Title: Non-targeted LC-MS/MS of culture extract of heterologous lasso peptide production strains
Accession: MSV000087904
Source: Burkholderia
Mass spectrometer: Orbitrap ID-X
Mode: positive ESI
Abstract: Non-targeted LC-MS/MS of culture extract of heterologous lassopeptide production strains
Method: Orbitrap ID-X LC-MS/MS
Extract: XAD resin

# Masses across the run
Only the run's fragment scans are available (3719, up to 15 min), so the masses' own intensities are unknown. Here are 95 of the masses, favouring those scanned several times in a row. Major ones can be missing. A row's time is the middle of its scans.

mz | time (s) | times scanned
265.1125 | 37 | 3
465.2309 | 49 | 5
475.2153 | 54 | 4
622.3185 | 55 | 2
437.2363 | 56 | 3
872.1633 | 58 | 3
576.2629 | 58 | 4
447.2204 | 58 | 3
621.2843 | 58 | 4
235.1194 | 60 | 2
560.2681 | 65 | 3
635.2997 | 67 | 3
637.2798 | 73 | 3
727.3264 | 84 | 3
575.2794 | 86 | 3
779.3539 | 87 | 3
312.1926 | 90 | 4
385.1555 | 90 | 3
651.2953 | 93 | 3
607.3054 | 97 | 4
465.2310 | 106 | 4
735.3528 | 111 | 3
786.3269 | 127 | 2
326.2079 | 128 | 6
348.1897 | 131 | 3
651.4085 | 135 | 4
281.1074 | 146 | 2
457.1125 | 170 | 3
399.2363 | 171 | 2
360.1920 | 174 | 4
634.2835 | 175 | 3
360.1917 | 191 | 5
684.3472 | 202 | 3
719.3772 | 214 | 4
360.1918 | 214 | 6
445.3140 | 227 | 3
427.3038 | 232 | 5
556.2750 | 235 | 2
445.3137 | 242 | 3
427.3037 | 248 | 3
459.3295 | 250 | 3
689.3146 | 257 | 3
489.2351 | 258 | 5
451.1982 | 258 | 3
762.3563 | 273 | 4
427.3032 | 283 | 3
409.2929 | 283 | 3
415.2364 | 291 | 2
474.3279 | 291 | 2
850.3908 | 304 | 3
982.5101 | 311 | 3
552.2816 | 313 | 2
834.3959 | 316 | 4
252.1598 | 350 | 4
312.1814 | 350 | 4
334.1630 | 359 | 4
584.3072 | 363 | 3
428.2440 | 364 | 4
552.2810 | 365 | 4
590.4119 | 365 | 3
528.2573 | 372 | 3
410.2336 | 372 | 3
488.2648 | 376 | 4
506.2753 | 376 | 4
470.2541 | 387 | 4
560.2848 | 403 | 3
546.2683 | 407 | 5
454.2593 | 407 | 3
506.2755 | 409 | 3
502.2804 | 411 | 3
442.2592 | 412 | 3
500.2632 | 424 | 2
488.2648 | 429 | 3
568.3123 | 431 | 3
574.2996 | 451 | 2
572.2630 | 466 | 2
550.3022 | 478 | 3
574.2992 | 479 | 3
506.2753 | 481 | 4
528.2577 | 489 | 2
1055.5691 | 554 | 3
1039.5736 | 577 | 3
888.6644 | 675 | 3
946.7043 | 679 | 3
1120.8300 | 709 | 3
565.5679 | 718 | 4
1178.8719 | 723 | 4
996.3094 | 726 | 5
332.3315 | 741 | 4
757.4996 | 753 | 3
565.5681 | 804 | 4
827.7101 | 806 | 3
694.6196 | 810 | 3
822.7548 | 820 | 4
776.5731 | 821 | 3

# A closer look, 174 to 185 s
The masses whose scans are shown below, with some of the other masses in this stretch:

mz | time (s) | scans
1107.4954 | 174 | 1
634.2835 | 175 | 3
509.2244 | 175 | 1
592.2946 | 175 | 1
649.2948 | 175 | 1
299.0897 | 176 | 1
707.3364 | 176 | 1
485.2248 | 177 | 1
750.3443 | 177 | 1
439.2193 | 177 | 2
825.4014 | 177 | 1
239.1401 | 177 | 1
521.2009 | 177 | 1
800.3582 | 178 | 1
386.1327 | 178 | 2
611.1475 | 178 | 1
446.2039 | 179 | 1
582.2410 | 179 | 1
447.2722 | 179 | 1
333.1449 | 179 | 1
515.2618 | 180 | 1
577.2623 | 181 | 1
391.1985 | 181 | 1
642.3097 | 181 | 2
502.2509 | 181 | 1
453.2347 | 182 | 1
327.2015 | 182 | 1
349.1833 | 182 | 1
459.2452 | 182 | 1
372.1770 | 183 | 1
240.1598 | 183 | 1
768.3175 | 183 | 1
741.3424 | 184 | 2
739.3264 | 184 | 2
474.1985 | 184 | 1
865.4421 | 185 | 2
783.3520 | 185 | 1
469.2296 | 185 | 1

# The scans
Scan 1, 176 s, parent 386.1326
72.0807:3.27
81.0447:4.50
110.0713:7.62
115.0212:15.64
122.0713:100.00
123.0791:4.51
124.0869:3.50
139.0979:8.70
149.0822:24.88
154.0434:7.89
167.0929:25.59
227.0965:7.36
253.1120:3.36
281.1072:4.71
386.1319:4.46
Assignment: Low-mass fragments fit 167.0929 C7H11N4O+, 149.0822 C7H9N4+, 139.0979 C6H11N4+, 122.0713 C6H8N3+, 110.0713 C5H8N3+.

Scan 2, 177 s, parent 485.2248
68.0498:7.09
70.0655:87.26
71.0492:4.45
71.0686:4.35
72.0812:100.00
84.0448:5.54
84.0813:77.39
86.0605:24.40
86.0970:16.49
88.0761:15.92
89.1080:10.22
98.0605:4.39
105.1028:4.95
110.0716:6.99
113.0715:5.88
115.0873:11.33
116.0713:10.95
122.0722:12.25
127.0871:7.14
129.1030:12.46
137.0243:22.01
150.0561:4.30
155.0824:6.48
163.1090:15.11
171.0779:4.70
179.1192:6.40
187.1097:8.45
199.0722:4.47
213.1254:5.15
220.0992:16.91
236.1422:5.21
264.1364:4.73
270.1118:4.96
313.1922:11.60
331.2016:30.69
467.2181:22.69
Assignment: Low-mass fragments fit 129.1030 C6H13N2O+, 127.0871 C6H11N2O+, 116.0713 C5H10NO2+, 115.0873 C5H11N2O+, 113.0715 C5H9N2O+, 89.1080 C4H13N2+, 88.0761 C4H10NO+, 86.0970 C5H12N+, 86.0605 C4H8NO+, 84.0813 C5H10N+, 84.0448 C4H6NO+, 72.0812 C4H10N+, 70.0655 C4H8N+, 68.0498 C4H6N+. Ranked ion formulas (unconfirmed): C21H33N4O9+ 0.20; C24H34N2NaO7+ 0.10.

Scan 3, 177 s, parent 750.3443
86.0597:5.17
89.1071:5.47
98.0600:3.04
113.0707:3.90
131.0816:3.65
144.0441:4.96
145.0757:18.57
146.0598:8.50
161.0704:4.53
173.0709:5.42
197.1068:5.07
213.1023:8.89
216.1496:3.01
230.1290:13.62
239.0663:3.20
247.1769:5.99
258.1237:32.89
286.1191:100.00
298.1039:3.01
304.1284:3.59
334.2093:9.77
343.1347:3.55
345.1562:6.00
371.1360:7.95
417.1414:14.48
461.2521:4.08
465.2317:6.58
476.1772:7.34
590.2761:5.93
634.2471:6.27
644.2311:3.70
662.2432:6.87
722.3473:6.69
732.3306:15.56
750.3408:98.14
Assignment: Ion formula probably C41H45FN7O6+. Estimated probability 0.55.
Peaks: 750.3408 = C41H45FN7O6+ (precursor); 732.3306 = C41H43FN7O5+ (H2O lost); 722.3473 = C40H45FN7O5+ (CO lost); 662.2432 = C37H33FN5O6+ (C4H12N2 lost); 634.2471 = C36H33FN5O5+; 476.1772 = C30H23FN3O2+; 417.1414 = C28H18FN2O+; 334.2093 = C13H28N5O5+; 258.1237 = C14H16N3O2+; 247.1769 = C10H23N4O3+; 230.1290 = C13H16N3O+; 213.1023 = C13H13N2O+; 197.1068 = C13H13N2+; 173.0709 = C10H9N2O+; 161.0704 = C9H9N2O+; 146.0598 = C9H8NO+; 145.0757 = C9H9N2+; 144.0441 = C9H6NO+; 89.1071 = C4H13N2+; 86.0597 = C4H8NO+

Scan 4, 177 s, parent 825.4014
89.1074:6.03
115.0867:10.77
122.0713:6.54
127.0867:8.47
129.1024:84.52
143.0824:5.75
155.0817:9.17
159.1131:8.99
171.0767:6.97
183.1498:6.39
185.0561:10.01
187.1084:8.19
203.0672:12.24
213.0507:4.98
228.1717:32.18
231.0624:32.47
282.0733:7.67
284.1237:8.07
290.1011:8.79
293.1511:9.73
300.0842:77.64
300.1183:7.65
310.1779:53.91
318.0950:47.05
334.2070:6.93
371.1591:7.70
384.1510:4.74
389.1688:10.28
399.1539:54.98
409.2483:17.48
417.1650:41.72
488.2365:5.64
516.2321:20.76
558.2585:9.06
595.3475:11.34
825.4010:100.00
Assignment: Ion formula probably C36H57N8O14+. Another ion of the same compound would help confirm this. Estimated probability 0.55.
Peaks: 825.4010 = C36H57N8O14+ (precursor); 488.2365 = C20H34N5O9+; 409.2483 = C25H33N2O3+; 389.1688 = C16H21N8O4+; 318.0950 = C12H12N7O4+; 310.1779 = C16H20N7+; 300.1183 = C12H18N3O6+; 300.0842 = C12H10N7O3+; 284.1237 = C12H18N3O5+; 231.0624 = C9H7N6O2+; 213.0507 = C8H9N2O5+; 187.1084 = C8H15N2O3+; 185.0561 = C7H9N2O4+; 183.1498 = C10H19N2O+; 171.0767 = C7H11N2O3+; 159.1131 = C7H15N2O2+; 155.0817 = C7H11N2O2+; 143.0824 = C6H11N2O2+; 129.1024 = C6H13N2O+; 127.0867 = C6H11N2O+; 122.0713 = C6H8N3+; 115.0867 = C5H11N2O+; 89.1074 = C4H13N2+

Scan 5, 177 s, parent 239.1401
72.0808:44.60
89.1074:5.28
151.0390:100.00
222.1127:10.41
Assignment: C12H19N2O3+; most likely C12H18N2O3 as [M+H]+. No structure assigned. Estimated probability 0.99.
Ranked candidates for C12H18N2O3 [M+H]+: COc1cc(C(=O)NCCCCN)ccc1O (in silico), p=0.21; something else, p=0.79
Peaks: 222.1127 = C12H16NO3+ (NH3 lost); 151.0390 = C8H7O3+ (C4H12N2 lost); 89.1074 = C4H13N2+; 72.0808 = C4H10N+

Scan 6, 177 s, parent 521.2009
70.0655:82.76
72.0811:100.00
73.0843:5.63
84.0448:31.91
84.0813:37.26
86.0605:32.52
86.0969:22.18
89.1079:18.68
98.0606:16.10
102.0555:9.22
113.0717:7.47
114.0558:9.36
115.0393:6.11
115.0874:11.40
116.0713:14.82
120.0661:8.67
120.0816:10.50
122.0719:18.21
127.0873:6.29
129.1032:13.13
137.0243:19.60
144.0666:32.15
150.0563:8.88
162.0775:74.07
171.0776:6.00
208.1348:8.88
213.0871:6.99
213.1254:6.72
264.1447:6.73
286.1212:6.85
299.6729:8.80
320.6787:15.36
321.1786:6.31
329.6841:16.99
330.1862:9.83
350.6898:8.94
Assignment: Low-mass fragments fit 162.0775 C7H8N5+, 127.0873 C6H11N2O+, 120.0661 C4H10NO3+, 116.0713 C5H10NO2+, 115.0393 C5H7O3+, 113.0717 C5H9N2O+, 102.0555 C4H8NO2+, 98.0606 C5H8NO+, 89.1079 C4H13N2+, 86.0969 C5H12N+, 86.0605 C4H8NO+, 84.0813 C5H10N+, 84.0448 C4H6NO+, 72.0811 C4H10N+, 70.0655 C4H8N+.

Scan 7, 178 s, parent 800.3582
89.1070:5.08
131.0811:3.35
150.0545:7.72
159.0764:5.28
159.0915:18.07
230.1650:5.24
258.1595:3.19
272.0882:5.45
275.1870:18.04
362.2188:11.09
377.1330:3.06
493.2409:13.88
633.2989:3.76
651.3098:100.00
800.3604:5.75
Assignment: Low-mass fragments fit 159.0915 C10H11N2+, 159.0764 C6H11N2O3+, 89.1070 C4H13N2+.

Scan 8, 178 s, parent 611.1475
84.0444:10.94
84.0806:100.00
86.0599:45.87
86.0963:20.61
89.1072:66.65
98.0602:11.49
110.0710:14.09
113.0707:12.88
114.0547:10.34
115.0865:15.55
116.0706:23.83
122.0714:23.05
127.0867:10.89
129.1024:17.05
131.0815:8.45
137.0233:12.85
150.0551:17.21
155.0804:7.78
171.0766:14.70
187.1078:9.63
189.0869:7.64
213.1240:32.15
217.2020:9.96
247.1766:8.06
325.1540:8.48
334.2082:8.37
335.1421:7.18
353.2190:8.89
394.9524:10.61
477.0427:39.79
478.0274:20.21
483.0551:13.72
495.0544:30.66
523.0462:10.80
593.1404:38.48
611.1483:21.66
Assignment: Low-mass fragments fit 171.0766 C7H11N2O3+, 131.0815 C5H11N2O2+, 129.1024 C6H13N2O+, 127.0867 C6H11N2O+, 122.0714 C6H8N3+, 116.0706 C5H10NO2+, 115.0865 C5H11N2O+, 114.0547 C5H8NO2+, 113.0707 C5H9N2O+, 110.0710 C5H8N3+, 98.0602 C5H8NO+, 89.1072 C4H13N2+, 86.0963 C5H12N+, 86.0599 C4H8NO+, 84.0806 C5H10N+, 84.0444 C4H6NO+. Ranked ion formulas (unconfirmed): C24H27N4O15+ 0.22.

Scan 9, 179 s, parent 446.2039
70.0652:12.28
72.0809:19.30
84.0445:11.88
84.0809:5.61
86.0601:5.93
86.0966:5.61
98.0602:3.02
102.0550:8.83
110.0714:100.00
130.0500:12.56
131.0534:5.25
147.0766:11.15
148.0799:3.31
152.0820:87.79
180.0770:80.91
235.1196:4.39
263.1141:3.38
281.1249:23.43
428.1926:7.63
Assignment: C21H28N5O6+; most likely C21H27N5O6 as [M+H]+. No structure assigned. Estimated probability 1.00. Class: Polypeptides.
Ranked candidates for C21H27N5O6 [M+H]+: CC(=O)NC(Cc1cnc[nH]1)C(=O)NC(C(=O)NC(Cc1ccccc1)C(=O)O)C(C)O (in silico), p=0.10; something else, p=0.90
Peaks: 428.1926 = C21H26N5O5+ (H2O lost); 281.1249 = C12H17N4O4+; 235.1196 = C11H15N4O2+; 180.0770 = C8H10N3O2+; 152.0820 = C7H10N3O+; 147.0766 = C5H11N2O3+; 130.0500 = C5H8NO3+; 110.0714 = C5H8N3+; 102.0550 = C4H8NO2+; 86.0966 = C5H12N+; 86.0601 = C4H8NO+; 84.0809 = C5H10N+; 84.0445 = C4H6NO+; 72.0809 = C4H10N+; 70.0652 = C4H8N+

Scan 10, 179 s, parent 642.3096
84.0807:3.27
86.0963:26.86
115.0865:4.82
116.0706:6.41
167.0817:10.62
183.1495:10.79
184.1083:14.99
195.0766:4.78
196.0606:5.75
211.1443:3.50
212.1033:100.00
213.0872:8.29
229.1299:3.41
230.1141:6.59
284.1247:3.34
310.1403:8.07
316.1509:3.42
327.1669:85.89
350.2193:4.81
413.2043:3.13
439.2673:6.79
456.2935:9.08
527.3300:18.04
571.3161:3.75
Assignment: C27H44N7O11+; most likely C27H43N7O11 as [M+H]+. No structure assigned. Estimated probability 0.97. Class: Polypeptides.
Peaks: 439.2673 = C20H35N6O5+; 350.2193 = C17H28N5O3+; 327.1669 = C14H23N4O5+; 213.0872 = C9H13N2O4+; 212.1033 = C9H14N3O3+; 196.0606 = C9H10NO4+; 195.0766 = C9H11N2O3+; 184.1083 = C8H14N3O2+; 183.1495 = C10H19N2O+; 167.0817 = C8H11N2O2+; 116.0706 = C5H10NO2+; 115.0865 = C5H11N2O+; 86.0963 = C5H12N+

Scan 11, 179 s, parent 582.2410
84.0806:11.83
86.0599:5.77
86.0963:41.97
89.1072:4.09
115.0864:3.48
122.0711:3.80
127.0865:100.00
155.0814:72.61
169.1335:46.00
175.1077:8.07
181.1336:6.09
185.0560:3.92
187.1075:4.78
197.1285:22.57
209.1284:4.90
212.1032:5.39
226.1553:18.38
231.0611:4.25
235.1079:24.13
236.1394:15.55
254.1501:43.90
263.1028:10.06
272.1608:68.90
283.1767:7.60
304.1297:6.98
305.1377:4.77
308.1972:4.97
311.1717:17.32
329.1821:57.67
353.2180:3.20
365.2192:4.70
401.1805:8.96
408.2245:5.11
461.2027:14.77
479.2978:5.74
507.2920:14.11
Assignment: Low-mass fragments fit 169.1335 C9H17N2O+, 155.0814 C7H11N2O2+, 127.0865 C6H11N2O+, 86.0963 C5H12N+, 86.0599 C4H8NO+, 84.0806 C5H10N+.

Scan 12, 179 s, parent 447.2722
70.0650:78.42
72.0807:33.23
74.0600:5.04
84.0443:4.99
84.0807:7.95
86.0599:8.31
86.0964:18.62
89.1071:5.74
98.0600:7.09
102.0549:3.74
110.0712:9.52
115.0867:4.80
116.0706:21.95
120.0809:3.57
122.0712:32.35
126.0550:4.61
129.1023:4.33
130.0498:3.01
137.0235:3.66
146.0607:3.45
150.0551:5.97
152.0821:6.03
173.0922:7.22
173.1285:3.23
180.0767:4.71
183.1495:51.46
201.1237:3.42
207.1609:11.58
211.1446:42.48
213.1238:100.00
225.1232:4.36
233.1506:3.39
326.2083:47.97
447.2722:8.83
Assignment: Ion formula probably C22H35N6O4+. Another ion of the same compound would help confirm this. Estimated probability 0.50.
Peaks: 447.2722 = C22H35N6O4+ (precursor); 326.2083 = C16H28N3O4+; 225.1232 = C11H17N2O3+; 213.1238 = C10H17N2O3+; 211.1446 = C11H19N2O2+; 207.1609 = C11H19N4+; 183.1495 = C10H19N2O+; 180.0767 = C8H10N3O2+; 173.0922 = C7H13N2O3+; 152.0821 = C7H10N3O+; 150.0551 = C8H8NO2+; 129.1023 = C6H13N2O+; 126.0550 = C6H8NO2+; 122.0712 = C6H8N3+; 116.0706 = C5H10NO2+; 115.0867 = C5H11N2O+; 110.0712 = C5H8N3+; 98.0600 = C5H8NO+; 89.1071 = C4H13N2+; 86.0964 = C5H12N+; 86.0599 = C4H8NO+; 84.0807 = C5H10N+; 84.0443 = C4H6NO+; 74.0600 = C3H8NO+; 72.0807 = C4H10N+; 70.0650 = C4H8N+

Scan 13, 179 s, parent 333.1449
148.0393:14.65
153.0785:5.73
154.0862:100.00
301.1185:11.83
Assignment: C17H21N2O5+; most likely C17H20N2O5 as [M+H]+. No structure assigned. Estimated probability 0.86.
Peaks: 301.1185 = C16H17N2O4+ (CH4O lost); 154.0862 = C8H12NO2+; 148.0393 = C8H6NO2+

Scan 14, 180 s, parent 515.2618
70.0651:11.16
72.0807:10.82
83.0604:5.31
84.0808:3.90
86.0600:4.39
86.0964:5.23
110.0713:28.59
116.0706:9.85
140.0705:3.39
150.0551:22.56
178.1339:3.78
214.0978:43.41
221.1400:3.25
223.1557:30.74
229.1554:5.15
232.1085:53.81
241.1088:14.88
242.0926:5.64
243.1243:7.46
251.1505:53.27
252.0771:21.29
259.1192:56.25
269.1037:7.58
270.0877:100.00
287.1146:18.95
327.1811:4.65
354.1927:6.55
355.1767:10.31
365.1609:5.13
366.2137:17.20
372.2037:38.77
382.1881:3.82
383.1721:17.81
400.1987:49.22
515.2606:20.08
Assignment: Low-mass fragments fit 116.0706 C5H10NO2+, 110.0713 C5H8N3+, 86.0964 C5H12N+, 83.0604 C4H7N2+, 72.0807 C4H10N+, 70.0651 C4H8N+. Ranked ion formulas (unconfirmed): C25H35N6O6+ 0.11.

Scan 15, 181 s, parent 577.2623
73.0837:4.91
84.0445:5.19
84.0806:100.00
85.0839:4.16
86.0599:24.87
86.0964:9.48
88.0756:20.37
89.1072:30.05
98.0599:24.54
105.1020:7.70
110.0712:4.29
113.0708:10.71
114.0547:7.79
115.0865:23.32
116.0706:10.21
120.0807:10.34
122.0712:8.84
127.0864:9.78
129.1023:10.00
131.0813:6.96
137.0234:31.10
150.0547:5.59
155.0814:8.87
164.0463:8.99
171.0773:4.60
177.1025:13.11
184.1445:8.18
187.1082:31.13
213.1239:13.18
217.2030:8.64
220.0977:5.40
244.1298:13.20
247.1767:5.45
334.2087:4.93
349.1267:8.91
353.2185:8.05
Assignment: Ion formula probably C24H38N6NaO9+. Another ion of the same compound would help confirm this. Estimated probability 0.53.
Peaks: 334.2087 = C13H28N5O5+; 247.1767 = C10H23N4O3+; 244.1298 = C10H18N3O4+; 220.0977 = C12H14NO3+; 217.2030 = C10H25N4O+; 213.1239 = C10H17N2O3+; 187.1082 = C8H15N2O3+; 184.1445 = C9H18N3O+; 177.1025 = C10H13N2O+; 155.0814 = C7H11N2O2+; 150.0547 = C8H8NO2+; 137.0234 = C7H5O3+; 131.0813 = C5H11N2O2+; 129.1023 = C6H13N2O+; 127.0864 = C6H11N2O+; 122.0712 = C6H8N3+; 120.0807 = C8H10N+; 116.0706 = C5H10NO2+; 115.0865 = C5H11N2O+; 114.0547 = C5H8NO2+; 113.0708 = C5H9N2O+; 110.0712 = C5H8N3+; 105.1020 = C4H13N2O+; 98.0599 = C5H8NO+; 89.1072 = C4H13N2+; 88.0756 = C4H10NO+; 86.0964 = C5H12N+; 86.0599 = C4H8NO+; 84.0806 = C5H10N+; 84.0445 = C4H6NO+

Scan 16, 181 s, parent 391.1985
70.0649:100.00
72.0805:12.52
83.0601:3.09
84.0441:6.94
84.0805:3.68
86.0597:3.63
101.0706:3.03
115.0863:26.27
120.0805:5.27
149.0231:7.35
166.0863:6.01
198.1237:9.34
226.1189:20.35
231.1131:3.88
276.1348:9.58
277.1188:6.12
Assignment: Likely Pro-Gln-Phe, NC(=O)CCC(NC(=O)C1CCCN1)C(=O)NC(Cc1ccccc1)C(=O)O or a close isomer (C19H26N4O5, [M+H]+). Estimated probability 0.76. Class: Carboxylic acids and derivatives.
Peaks: 277.1188 = C14H17N2O4+; 276.1348 = C14H18N3O3+; 226.1189 = C10H16N3O3+; 198.1237 = C9H16N3O2+; 166.0863 = C9H12NO2+; 149.0231 = C8H5O3+; 120.0805 = C8H10N+; 115.0863 = C5H11N2O+; 84.0441 = C4H6NO+; 72.0805 = C4H10N+; 70.0649 = C4H8N+

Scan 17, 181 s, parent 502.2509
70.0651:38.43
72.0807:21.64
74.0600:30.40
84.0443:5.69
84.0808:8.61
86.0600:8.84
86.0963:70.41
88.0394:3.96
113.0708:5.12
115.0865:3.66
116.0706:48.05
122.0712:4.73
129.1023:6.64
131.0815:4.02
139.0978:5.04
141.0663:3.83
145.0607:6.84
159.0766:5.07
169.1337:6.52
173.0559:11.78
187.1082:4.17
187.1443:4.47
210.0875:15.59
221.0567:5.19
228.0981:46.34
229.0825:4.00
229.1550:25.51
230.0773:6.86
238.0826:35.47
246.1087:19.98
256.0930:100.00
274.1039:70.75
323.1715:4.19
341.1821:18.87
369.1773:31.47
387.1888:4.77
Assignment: C21H36N5O9+; most likely C21H35N5O9 as [M+H]+. No structure assigned. Estimated probability 0.78.
Ranked candidates for C21H35N5O9 [M+H]+: CCC(C)C(NC(=O)C(CC(=O)O)NC(=O)CNC(=O)C(N)C(C)O)C(=O)N1CCCC1C(=O)O (in silico), p=0.11; CC(C)CC(NC(=O)C(CO)NC(=O)CNC(=O)C(N)CCC(=O)O)C(=O)N1CCCC1C(=O)O, p=0.09; something else, p=0.80
Peaks: 369.1773 = C16H25N4O6+; 274.1039 = C10H16N3O6+; 256.0930 = C10H14N3O5+; 246.1087 = C9H16N3O5+; 238.0826 = C10H12N3O4+; 230.0773 = C8H12N3O5+; 229.1550 = C11H21N2O3+; 229.0825 = C9H13N2O5+; 228.0981 = C9H14N3O4+; 221.0567 = C10H9N2O4+; 210.0875 = C9H12N3O3+; 187.1443 = C9H19N2O2+; 187.1082 = C8H15N2O3+; 173.0559 = C6H9N2O4+; 169.1337 = C9H17N2O+; 159.0766 = C6H11N2O3+; 145.0607 = C5H9N2O3+; 139.0978 = C6H11N4+; 131.0815 = C5H11N2O2+; 129.1023 = C6H13N2O+; 122.0712 = C6H8N3+; 116.0706 = C5H10NO2+; 113.0708 = C5H9N2O+; 86.0963 = C5H12N+; 86.0600 = C4H8NO+; 84.0808 = C5H10N+; 84.0443 = C4H6NO+; 74.0600 = C3H8NO+; 72.0807 = C4H10N+; 70.0651 = C4H8N+

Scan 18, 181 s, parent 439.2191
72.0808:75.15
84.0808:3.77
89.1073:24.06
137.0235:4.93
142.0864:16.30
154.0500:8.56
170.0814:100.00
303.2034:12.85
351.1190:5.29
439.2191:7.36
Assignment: Low-mass fragments fit 170.0814 C8H12NO3+, 154.0500 C7H8NO3+, 142.0864 C7H12NO2+, 89.1073 C4H13N2+, 72.0808 C4H10N+. Ranked ion formulas (unconfirmed): C20H31N4O7+ 0.43.

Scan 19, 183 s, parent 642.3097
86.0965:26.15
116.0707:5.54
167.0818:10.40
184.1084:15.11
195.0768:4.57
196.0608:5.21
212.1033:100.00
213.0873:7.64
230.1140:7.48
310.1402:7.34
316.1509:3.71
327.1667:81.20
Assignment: Ion formula C27H44N7O11+; adduct and structure open. Estimated probability 0.99. Class: Polypeptides.
Peaks: 327.1667 = C14H23N4O5+; 213.0873 = C9H13N2O4+; 212.1033 = C9H14N3O3+; 196.0608 = C9H10NO4+; 195.0768 = C9H11N2O3+; 184.1084 = C8H14N3O2+; 167.0818 = C8H11N2O2+; 116.0707 = C5H10NO2+; 86.0965 = C5H12N+

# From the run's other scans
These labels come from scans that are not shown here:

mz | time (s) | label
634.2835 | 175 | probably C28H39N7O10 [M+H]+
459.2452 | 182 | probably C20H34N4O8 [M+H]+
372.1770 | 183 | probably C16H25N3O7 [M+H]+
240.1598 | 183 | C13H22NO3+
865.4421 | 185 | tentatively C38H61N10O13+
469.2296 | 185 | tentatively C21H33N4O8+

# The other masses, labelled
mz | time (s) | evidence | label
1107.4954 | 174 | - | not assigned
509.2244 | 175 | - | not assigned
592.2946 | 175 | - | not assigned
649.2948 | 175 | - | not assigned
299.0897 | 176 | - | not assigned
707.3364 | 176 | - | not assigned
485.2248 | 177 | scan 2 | not assigned
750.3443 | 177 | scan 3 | tentatively C41H45FN7O6+
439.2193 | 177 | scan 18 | not assigned
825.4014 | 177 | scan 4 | tentatively C36H57N8O14+
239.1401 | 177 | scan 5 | probably C12H18N2O3 [M+H]+
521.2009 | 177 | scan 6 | not assigned
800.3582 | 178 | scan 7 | not assigned
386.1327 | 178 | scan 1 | not assigned
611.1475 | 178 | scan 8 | not assigned
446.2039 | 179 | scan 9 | probably C21H27N5O6 [M+H]+
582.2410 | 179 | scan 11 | not assigned
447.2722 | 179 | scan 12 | tentatively C22H35N6O4+
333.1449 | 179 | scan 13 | probably C17H20N2O5 [M+H]+
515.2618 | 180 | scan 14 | not assigned
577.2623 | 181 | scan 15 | tentatively C24H38N6NaO9+
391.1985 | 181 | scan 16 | likely Pro-Gln-Phe or an isomer, C19H26N4O5 [M+H]+
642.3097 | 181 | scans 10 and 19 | probably C27H43N7O11 [M+H]+
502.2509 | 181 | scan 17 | probably C21H35N5O9 [M+H]+
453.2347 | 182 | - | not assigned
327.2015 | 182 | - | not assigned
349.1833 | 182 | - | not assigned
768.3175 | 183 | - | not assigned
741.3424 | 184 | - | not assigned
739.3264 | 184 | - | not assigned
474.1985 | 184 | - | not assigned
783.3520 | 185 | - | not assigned